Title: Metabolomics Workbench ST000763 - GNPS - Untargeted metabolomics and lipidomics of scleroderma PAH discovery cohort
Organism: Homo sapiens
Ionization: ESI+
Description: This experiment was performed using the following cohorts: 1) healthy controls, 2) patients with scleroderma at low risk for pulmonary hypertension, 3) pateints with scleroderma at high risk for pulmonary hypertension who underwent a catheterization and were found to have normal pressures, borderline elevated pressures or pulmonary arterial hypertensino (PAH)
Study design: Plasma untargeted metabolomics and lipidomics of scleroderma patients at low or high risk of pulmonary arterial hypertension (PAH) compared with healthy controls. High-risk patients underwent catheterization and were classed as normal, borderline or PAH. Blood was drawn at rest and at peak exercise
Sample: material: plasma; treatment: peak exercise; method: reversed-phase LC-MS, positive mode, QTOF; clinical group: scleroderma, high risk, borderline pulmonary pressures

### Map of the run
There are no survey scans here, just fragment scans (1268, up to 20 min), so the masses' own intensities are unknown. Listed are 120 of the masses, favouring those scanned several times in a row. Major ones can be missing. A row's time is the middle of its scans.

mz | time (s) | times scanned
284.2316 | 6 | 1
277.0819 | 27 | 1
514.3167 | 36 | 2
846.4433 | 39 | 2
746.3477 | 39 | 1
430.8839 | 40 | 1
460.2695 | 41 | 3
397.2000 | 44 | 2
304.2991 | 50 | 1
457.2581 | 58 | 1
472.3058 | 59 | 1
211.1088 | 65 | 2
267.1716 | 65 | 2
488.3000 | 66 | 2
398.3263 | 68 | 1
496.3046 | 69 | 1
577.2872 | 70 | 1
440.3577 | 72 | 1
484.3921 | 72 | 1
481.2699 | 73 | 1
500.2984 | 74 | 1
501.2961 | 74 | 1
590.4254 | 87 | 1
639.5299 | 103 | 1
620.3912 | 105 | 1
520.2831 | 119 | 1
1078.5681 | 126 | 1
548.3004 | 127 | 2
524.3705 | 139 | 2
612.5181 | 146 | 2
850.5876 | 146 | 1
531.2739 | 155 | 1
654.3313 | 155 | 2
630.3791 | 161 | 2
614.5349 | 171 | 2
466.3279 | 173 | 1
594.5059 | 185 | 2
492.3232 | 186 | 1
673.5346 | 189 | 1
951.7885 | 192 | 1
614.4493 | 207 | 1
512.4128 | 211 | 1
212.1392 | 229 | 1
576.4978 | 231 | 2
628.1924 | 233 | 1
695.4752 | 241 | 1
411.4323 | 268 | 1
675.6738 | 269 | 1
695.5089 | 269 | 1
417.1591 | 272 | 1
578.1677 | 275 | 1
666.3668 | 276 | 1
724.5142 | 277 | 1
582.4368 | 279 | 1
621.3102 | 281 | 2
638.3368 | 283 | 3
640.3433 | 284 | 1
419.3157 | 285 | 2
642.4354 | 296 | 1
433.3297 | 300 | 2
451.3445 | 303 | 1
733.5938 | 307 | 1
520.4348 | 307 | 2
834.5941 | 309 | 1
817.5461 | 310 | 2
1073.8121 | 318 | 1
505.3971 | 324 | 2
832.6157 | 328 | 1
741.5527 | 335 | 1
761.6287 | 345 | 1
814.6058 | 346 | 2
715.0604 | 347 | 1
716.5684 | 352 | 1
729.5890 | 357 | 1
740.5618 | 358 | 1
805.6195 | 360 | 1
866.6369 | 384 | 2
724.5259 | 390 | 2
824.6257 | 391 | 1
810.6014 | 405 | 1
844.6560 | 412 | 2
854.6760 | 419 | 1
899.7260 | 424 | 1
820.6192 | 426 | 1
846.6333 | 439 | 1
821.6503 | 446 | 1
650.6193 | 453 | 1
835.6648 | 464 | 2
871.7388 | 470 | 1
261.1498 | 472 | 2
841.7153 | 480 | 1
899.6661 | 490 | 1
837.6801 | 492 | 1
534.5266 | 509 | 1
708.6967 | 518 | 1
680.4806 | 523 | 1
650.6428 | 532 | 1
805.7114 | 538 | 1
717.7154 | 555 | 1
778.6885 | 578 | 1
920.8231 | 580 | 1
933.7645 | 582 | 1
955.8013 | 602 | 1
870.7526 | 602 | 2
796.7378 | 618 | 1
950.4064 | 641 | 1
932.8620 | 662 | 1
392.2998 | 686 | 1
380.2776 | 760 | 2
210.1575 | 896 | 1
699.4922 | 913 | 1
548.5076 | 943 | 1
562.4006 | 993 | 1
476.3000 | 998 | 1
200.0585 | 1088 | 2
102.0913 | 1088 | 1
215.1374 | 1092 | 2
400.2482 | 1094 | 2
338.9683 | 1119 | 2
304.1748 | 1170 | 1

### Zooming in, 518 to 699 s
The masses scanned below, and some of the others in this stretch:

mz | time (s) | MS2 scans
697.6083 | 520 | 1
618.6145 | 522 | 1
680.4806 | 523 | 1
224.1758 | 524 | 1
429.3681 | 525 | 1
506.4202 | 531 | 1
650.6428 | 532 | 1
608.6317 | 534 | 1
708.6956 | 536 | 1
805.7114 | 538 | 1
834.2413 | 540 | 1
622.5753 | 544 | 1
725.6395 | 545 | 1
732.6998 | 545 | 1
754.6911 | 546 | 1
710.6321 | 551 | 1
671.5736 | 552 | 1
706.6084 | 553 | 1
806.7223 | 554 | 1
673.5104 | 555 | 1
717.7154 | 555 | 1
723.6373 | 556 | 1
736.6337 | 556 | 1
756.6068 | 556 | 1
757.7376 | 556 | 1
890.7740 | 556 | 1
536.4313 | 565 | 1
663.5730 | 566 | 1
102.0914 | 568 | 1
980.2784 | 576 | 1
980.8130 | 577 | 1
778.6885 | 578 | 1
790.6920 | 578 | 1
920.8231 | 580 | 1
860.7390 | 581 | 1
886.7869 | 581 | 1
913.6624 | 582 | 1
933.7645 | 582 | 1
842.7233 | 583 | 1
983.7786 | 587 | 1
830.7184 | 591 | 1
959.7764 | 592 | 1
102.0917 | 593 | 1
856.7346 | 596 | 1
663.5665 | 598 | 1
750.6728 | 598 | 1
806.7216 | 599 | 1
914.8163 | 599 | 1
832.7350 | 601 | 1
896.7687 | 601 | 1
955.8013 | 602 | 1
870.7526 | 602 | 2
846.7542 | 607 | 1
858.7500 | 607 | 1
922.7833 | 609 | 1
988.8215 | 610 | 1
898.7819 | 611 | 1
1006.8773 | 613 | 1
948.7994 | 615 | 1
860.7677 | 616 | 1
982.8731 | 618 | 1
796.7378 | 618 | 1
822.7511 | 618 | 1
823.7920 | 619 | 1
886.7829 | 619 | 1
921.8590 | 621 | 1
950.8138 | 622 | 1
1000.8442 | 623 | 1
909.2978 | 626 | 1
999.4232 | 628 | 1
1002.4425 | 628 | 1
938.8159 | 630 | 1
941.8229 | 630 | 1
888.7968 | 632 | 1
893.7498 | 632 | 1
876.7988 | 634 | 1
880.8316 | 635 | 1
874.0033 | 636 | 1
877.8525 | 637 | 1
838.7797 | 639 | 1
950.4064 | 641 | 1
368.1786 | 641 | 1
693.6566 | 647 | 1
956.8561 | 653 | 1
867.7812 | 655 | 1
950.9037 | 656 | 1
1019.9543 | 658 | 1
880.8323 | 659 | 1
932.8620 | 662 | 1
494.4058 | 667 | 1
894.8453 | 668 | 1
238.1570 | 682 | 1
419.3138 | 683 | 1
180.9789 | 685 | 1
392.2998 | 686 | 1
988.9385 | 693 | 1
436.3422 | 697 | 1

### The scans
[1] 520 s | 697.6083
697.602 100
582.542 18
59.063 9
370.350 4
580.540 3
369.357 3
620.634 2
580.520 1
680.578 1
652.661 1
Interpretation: Likely inorganic or metal-containing ion.

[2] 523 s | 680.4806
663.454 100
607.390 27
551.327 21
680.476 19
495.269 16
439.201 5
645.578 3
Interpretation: Likely Tris(2,4-di-tert-butylphenyl)phosphate, CC(C)(C)c1ccc(OP(=O)(Oc2ccc(C(C)(C)C)cc2C(C)(C)C)Oc2ccc(C(C)(C)C)cc2C(C)(C)C)c(C(C)(C)C)c1 (C42H63O4P, [M+NH4]+).
Assigned peaks: 680.476: C42H67NO4P+ (precursor); 663.454: C42H64O4P+ (loss of NH3); 607.390: C38H56O4P+ (loss of C4H11N); 551.327: C34H48O4P+ (loss of C8H19N); 495.269: C30H40O4P+ (loss of C12H27N); 439.201: C26H32O4P+
Chance of each structure for C42H63O4P [M+NH4]+: Tris(2,4-di-tert-butylphenyl)phosphate, CC(C)(C)c1ccc(OP(=O)(Oc2ccc(C(C)(C)C)cc2C(C)(C)C)Oc2ccc(C(C)(C)C)cc2C(C)(C)C)c(C(C)(C)C)c1: 0.73; tris(3,5-ditert-butylphenyl) phosphate, CC(C)(C)c1cc(OP(=O)(Oc2cc(C(C)(C)C)cc(C(C)(C)C)c2)Oc2cc(C(C)(C)C)cc(C(C)(C)C)c2)cc(C(C)(C)C)c1: 0.04; not listed: 0.23

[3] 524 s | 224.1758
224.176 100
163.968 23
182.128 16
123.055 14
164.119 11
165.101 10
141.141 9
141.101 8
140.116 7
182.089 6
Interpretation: Formula: undetermined. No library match.

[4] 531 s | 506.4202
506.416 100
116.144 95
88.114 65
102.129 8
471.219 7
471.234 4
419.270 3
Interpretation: Small ions: 116.144 C7H18N+, 102.129 C6H16N+. Formula: undetermined. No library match.

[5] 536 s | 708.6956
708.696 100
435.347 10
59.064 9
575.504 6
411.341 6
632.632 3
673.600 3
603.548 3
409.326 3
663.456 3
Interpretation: Formula: undetermined. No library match.

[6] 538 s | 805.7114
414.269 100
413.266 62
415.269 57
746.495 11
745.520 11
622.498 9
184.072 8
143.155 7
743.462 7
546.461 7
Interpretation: Composition C50H94NO6+; not identified further. What was isolated is the M+1 isotope of that ion.

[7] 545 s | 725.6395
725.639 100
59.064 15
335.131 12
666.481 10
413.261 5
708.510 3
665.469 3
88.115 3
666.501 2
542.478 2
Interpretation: Best ion formula, uncertain: C43H85N2O6+. Another ion of the same compound would help confirm this.

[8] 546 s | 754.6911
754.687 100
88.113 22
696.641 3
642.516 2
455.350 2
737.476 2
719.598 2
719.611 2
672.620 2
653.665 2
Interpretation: Best ion formula, uncertain: C46H92NO6+.
Assigned peaks: 754.687: C46H92NO6+ (precursor); 672.620: C40H82NO6+ (loss of C6H10); 88.113: C5H14N+

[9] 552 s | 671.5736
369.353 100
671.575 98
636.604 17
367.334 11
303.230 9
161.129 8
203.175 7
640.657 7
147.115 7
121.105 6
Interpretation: Probably CE 20:5, C47H74O2, as [M+H]+.
Assigned peaks: 671.575: C47H75O2+ (precursor); 369.353: C27H45+; 367.334: C27H43+; 303.230: C20H31O2+

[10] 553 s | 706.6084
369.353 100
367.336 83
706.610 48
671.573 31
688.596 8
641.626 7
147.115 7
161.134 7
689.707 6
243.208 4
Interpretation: Probably CE 20:4;O, C47H76O3, as [M+NH4]+. A better scan would help confirm this.
Assigned peaks: 706.610: C47H80NO3+ (precursor); 671.573: C47H75O2+ (loss of H2O + NH3); 369.353: C27H45+; 367.336: C27H43+

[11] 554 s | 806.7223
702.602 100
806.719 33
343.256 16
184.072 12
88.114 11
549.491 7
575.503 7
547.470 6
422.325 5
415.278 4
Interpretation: Composition C50H96NO6+; not identified further. A better scan would help confirm this.

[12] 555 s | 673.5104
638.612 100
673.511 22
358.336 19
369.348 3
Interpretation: Likely inorganic or metal-containing ion.

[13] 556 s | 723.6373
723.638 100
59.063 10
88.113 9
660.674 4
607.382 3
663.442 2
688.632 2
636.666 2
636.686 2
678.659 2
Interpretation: Best ion formula, uncertain: C47H83N2O3+. Another ion of the same compound would help confirm this.

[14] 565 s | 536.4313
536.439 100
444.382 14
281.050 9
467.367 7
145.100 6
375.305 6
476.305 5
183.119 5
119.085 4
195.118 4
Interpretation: Small ions: 119.085 C9H11+. Formula: undetermined. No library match.

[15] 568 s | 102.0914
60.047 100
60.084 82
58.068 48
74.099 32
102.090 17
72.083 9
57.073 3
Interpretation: Best ion formula, uncertain: C5H12NO+.

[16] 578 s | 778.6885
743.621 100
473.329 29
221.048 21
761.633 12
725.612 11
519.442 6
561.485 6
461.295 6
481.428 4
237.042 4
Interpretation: Best ion formula, uncertain: C48H92NO6+. A better scan would help confirm this.

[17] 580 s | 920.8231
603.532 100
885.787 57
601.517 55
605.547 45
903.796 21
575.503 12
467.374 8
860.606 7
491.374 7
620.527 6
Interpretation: Best ion formula, uncertain: C57H110NO7+.
Assigned peaks: 903.796: C57H107O7+ (loss of NH3); 885.787: C57H105O6+ (loss of H2O + NH3); 620.527: C38H70NO5+; 605.547: C39H73O4+; 603.532: C39H71O4+; 575.503: C37H67O4+; 491.374: C30H51O5+; 467.374: C28H51O5+

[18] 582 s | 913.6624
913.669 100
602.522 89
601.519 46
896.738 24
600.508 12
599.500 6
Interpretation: Best ion formula, uncertain: C57H94KO6+.
Assigned peaks: 913.669: C57H94KO6+ (precursor); 602.522: C41H71K+•; 601.519: C39H69O4+; 600.508: C41H69K+•; 599.500: C41H68K+

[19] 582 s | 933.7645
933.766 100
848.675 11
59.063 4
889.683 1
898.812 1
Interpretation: Best ion formula, uncertain: C59H101N2O6+. Another ion of the same compound would help confirm this.
Assigned peaks: 933.766: C59H101N2O6+ (precursor); 848.675: C54H90NO6+ (loss of C5H11N)

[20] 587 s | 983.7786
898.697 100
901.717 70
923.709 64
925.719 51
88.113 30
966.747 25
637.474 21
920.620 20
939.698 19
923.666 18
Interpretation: Best ion formula, uncertain: C63H103N2O6+. Another ion of the same compound would help confirm this.
Assigned peaks: 925.719: C60H95NO6+•; 923.709: C61H95O6+ (loss of C2H8N2); 901.717: C61H93N2O3+; 898.697: C58H92NO6+ (loss of C5H11N); 637.474: C43H61N2O2+

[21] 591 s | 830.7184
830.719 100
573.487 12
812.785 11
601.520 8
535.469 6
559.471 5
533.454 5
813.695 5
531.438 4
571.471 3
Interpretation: Composition C52H96NO6+; not identified further.
Assigned peaks: 830.719: C52H96NO6+ (precursor); 813.695: C52H93O6+ (loss of NH3); 601.520: C39H69O4+; 573.487: C37H65O4+; 571.471: C37H63O4+; 559.471: C36H63O4+; 533.454: C34H61O4+; 531.438: C34H59O4+

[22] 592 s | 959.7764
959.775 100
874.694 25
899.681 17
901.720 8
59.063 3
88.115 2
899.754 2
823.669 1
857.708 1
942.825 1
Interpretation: Best ion formula, uncertain: C61H103N2O6+. Another ion of the same compound would help confirm this.
Assigned peaks: 959.775: C61H103N2O6+ (precursor); 901.720: C58H95NO6+•; 899.754: C60H99O5+ (loss of CH4N2O); 874.694: C56H92NO6+ (loss of C5H11N); 857.708: C57H93O5+ (loss of C4H10N2O)

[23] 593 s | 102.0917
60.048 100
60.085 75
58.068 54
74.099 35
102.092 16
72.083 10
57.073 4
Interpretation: Best ion formula, uncertain: C5H12NO+.

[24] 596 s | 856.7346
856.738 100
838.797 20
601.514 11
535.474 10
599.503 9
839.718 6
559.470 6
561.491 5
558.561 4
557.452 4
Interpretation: Level 3: TG 51:5 | C54H94O6 | [M+NH4]+.
Assigned peaks: 856.738: C54H98NO6+ (precursor); 839.718: C54H95O6+ (loss of NH3); 599.503: C39H67O4+; 561.491: C36H65O4+; 559.470: C36H63O4+; 558.561: C38H72NO+; 535.474: C34H63O4+

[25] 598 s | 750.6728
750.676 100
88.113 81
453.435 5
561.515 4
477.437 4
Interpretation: Small ions: 88.113 C5H14N+. Candidate ion formulas, none certain: C50H88NO3+ 0.34. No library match.

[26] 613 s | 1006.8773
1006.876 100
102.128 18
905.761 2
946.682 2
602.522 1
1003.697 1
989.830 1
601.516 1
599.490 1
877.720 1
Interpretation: Best ion formula, uncertain: C65H116NO6+. A better scan would help confirm this.
Assigned peaks: 1006.876: C65H116NO6+ (precursor); 905.761: C59H101O6+ (loss of C6H15N); 601.516: C39H69O4+; 102.128: C6H16N+

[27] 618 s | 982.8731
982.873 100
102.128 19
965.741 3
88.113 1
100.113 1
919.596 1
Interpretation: Best ion formula, uncertain: C63H116NO6+. A better scan would help confirm this.

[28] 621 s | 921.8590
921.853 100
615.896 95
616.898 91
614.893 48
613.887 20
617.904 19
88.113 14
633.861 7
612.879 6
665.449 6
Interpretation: Best ion formula, uncertain: C57H113N2O6+. Another ion of the same compound would help confirm this.

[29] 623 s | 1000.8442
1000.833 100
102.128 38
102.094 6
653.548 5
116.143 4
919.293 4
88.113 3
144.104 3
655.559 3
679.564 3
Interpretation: Best ion formula, uncertain: C60H115NNaO8+. Another ion of the same compound would help confirm this.
Assigned peaks: 653.548: C41H74NaO4+; 116.143: C7H18N+; 102.128: C6H16N+; 88.113: C5H14N+

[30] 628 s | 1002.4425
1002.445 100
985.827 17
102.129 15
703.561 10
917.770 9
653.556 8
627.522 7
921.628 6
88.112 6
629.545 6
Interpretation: Small ions: 102.129 C6H16N+, 88.112 C5H14N+. Formula: undetermined. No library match.

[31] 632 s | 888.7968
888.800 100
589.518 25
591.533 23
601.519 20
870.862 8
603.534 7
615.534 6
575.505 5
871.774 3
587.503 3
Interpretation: Level 3: TG 53:3 | C56H102O6 | [M+NH4]+.
Assigned peaks: 888.800: C56H106NO6+ (precursor); 871.774: C56H103O6+ (loss of NH3); 615.534: C40H71O4+; 603.534: C39H71O4+; 601.519: C39H69O4+; 591.533: C38H71O4+; 589.518: C38H69O4+; 587.503: C38H67O4+; 575.505: C37H67O4+

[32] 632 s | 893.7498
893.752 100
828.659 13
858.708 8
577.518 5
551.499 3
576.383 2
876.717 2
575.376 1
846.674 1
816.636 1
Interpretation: Comes out with scan 31, and the two masses fit one molecule, C56H102O6, as [M+NH4]+ there and [M+Na]+ here. That would make the ion C56H102NaO6+.

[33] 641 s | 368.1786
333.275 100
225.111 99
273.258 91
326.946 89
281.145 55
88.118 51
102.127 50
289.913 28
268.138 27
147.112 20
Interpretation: Small ions: 147.112 C6H15N2O2+, 102.127 C6H16N+. Formula: undetermined. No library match.

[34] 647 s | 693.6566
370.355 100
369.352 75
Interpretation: Best ion formula, uncertain: C48H85O2+.

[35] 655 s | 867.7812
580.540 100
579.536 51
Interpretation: Best ion formula, uncertain: C55H104NaO5+.

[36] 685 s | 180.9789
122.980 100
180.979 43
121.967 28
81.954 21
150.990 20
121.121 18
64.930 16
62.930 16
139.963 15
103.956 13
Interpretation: Likely inorganic or metal-containing ion.

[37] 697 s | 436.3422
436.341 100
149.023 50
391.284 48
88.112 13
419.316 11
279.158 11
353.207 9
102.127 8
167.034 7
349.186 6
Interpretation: Composition C26H46NO4+; not identified further. A better scan would help confirm this.
Assigned peaks: 436.341: C26H46NO4+ (precursor); 419.316: C26H43O4+ (loss of NH3); 391.284: C24H39O4+ (loss of C2H7N); 279.158: C16H23O4+ (loss of C10H23N); 167.034: C8H7O4+; 149.023: C8H5O3+

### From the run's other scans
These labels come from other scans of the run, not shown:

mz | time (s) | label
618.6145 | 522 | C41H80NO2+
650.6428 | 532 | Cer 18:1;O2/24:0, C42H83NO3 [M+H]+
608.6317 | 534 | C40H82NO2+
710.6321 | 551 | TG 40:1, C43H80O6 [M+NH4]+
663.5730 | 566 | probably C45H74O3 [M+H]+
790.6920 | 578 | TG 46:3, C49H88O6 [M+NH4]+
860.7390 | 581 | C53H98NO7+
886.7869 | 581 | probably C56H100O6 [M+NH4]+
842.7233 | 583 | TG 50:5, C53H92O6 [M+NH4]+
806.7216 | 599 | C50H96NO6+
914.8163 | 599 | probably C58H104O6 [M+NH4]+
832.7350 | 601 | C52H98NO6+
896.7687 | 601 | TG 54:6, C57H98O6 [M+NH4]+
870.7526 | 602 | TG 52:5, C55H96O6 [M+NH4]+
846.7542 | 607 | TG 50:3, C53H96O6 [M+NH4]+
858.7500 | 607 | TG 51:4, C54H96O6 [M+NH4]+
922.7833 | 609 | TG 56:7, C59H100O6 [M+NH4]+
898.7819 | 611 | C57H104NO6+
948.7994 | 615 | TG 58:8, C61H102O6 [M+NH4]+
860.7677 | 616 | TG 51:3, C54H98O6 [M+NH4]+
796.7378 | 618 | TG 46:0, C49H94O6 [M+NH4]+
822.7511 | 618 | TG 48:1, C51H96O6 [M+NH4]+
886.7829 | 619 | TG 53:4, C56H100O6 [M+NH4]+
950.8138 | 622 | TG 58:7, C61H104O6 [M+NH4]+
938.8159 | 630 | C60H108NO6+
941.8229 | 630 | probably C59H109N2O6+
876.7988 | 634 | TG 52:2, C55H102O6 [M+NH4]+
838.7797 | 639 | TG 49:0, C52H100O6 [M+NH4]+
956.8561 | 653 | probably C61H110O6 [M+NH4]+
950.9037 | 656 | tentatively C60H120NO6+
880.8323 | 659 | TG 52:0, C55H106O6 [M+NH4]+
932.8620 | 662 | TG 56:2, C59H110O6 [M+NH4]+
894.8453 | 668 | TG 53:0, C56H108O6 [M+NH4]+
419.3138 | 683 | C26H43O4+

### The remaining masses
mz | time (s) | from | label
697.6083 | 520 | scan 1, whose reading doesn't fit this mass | unlabelled
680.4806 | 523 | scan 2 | likely Tris(2,4-di-tert-butylphenyl)phosphate, C42H63O4P [M+NH4]+, usually a lab contaminant
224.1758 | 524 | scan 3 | unlabelled
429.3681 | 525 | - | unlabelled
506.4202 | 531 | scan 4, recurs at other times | unlabelled (perhaps background, or a peak's tail)
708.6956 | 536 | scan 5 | unlabelled
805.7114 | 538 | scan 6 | perhaps an isotope peak of C50H94NO6+
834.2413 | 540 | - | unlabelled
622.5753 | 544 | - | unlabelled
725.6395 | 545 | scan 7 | tentatively C43H85N2O6+
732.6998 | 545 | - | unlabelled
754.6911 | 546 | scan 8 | tentatively C46H92NO6+
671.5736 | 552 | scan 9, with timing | likely CE 20:5, C47H74O2 [M+H]+, though it may just be [M+H-H2O]+ of the molecule that gives 706.6084 (likely CE 20:4;O)
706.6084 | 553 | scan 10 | likely CE 20:4;O, C47H76O3 [M+NH4]+
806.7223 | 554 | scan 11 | probably C50H96NO6+
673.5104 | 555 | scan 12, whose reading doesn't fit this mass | unlabelled
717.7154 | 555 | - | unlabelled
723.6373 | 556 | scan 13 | tentatively C47H83N2O3+
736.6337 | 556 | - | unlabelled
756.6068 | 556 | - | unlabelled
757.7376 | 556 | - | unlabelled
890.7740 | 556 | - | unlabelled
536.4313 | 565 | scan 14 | unlabelled
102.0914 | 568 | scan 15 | tentatively C5H12NO+
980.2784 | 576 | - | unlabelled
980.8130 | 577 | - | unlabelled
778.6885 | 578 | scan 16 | tentatively C48H92NO6+
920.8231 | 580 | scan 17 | tentatively C57H110NO7+
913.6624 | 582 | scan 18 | tentatively C57H94KO6+
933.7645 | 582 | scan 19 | tentatively C59H101N2O6+
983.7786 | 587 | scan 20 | tentatively C63H103N2O6+
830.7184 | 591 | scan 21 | C52H96NO6+
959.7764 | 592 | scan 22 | tentatively C61H103N2O6+
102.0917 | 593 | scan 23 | tentatively C5H12NO+
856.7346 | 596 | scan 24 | TG 51:5, C54H94O6 [M+NH4]+
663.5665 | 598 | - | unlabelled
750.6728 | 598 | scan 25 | unlabelled
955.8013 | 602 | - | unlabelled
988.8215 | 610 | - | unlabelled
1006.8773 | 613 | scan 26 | tentatively C65H116NO6+
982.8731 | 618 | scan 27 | tentatively C63H116NO6+
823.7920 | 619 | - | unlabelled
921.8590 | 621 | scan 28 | tentatively C57H113N2O6+
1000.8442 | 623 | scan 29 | tentatively C60H115NNaO8+
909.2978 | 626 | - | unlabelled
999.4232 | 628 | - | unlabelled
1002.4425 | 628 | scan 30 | unlabelled
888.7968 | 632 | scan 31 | TG 53:3, C56H102O6 [M+NH4]+
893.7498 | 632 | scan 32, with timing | probably [M+Na]+ of the molecule that gives 888.7968 (TG 53:3)
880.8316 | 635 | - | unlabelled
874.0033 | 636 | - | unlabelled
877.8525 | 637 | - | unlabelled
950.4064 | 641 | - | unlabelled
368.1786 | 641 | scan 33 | unlabelled
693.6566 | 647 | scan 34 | tentatively C48H85O2+
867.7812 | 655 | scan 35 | tentatively C55H104NaO5+
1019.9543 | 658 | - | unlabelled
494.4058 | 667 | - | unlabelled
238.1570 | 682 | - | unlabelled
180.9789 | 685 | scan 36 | probably an inorganic or metal-containing ion
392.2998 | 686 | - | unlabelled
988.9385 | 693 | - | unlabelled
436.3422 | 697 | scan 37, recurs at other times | probably C26H46NO4+ (perhaps background, or a peak's tail)

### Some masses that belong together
- At 632 s, 2 masses probably come from one molecule, TG 53:3 (C56H102O6): 888.7968 [M+NH4]+ and 893.7498 [M+Na]+.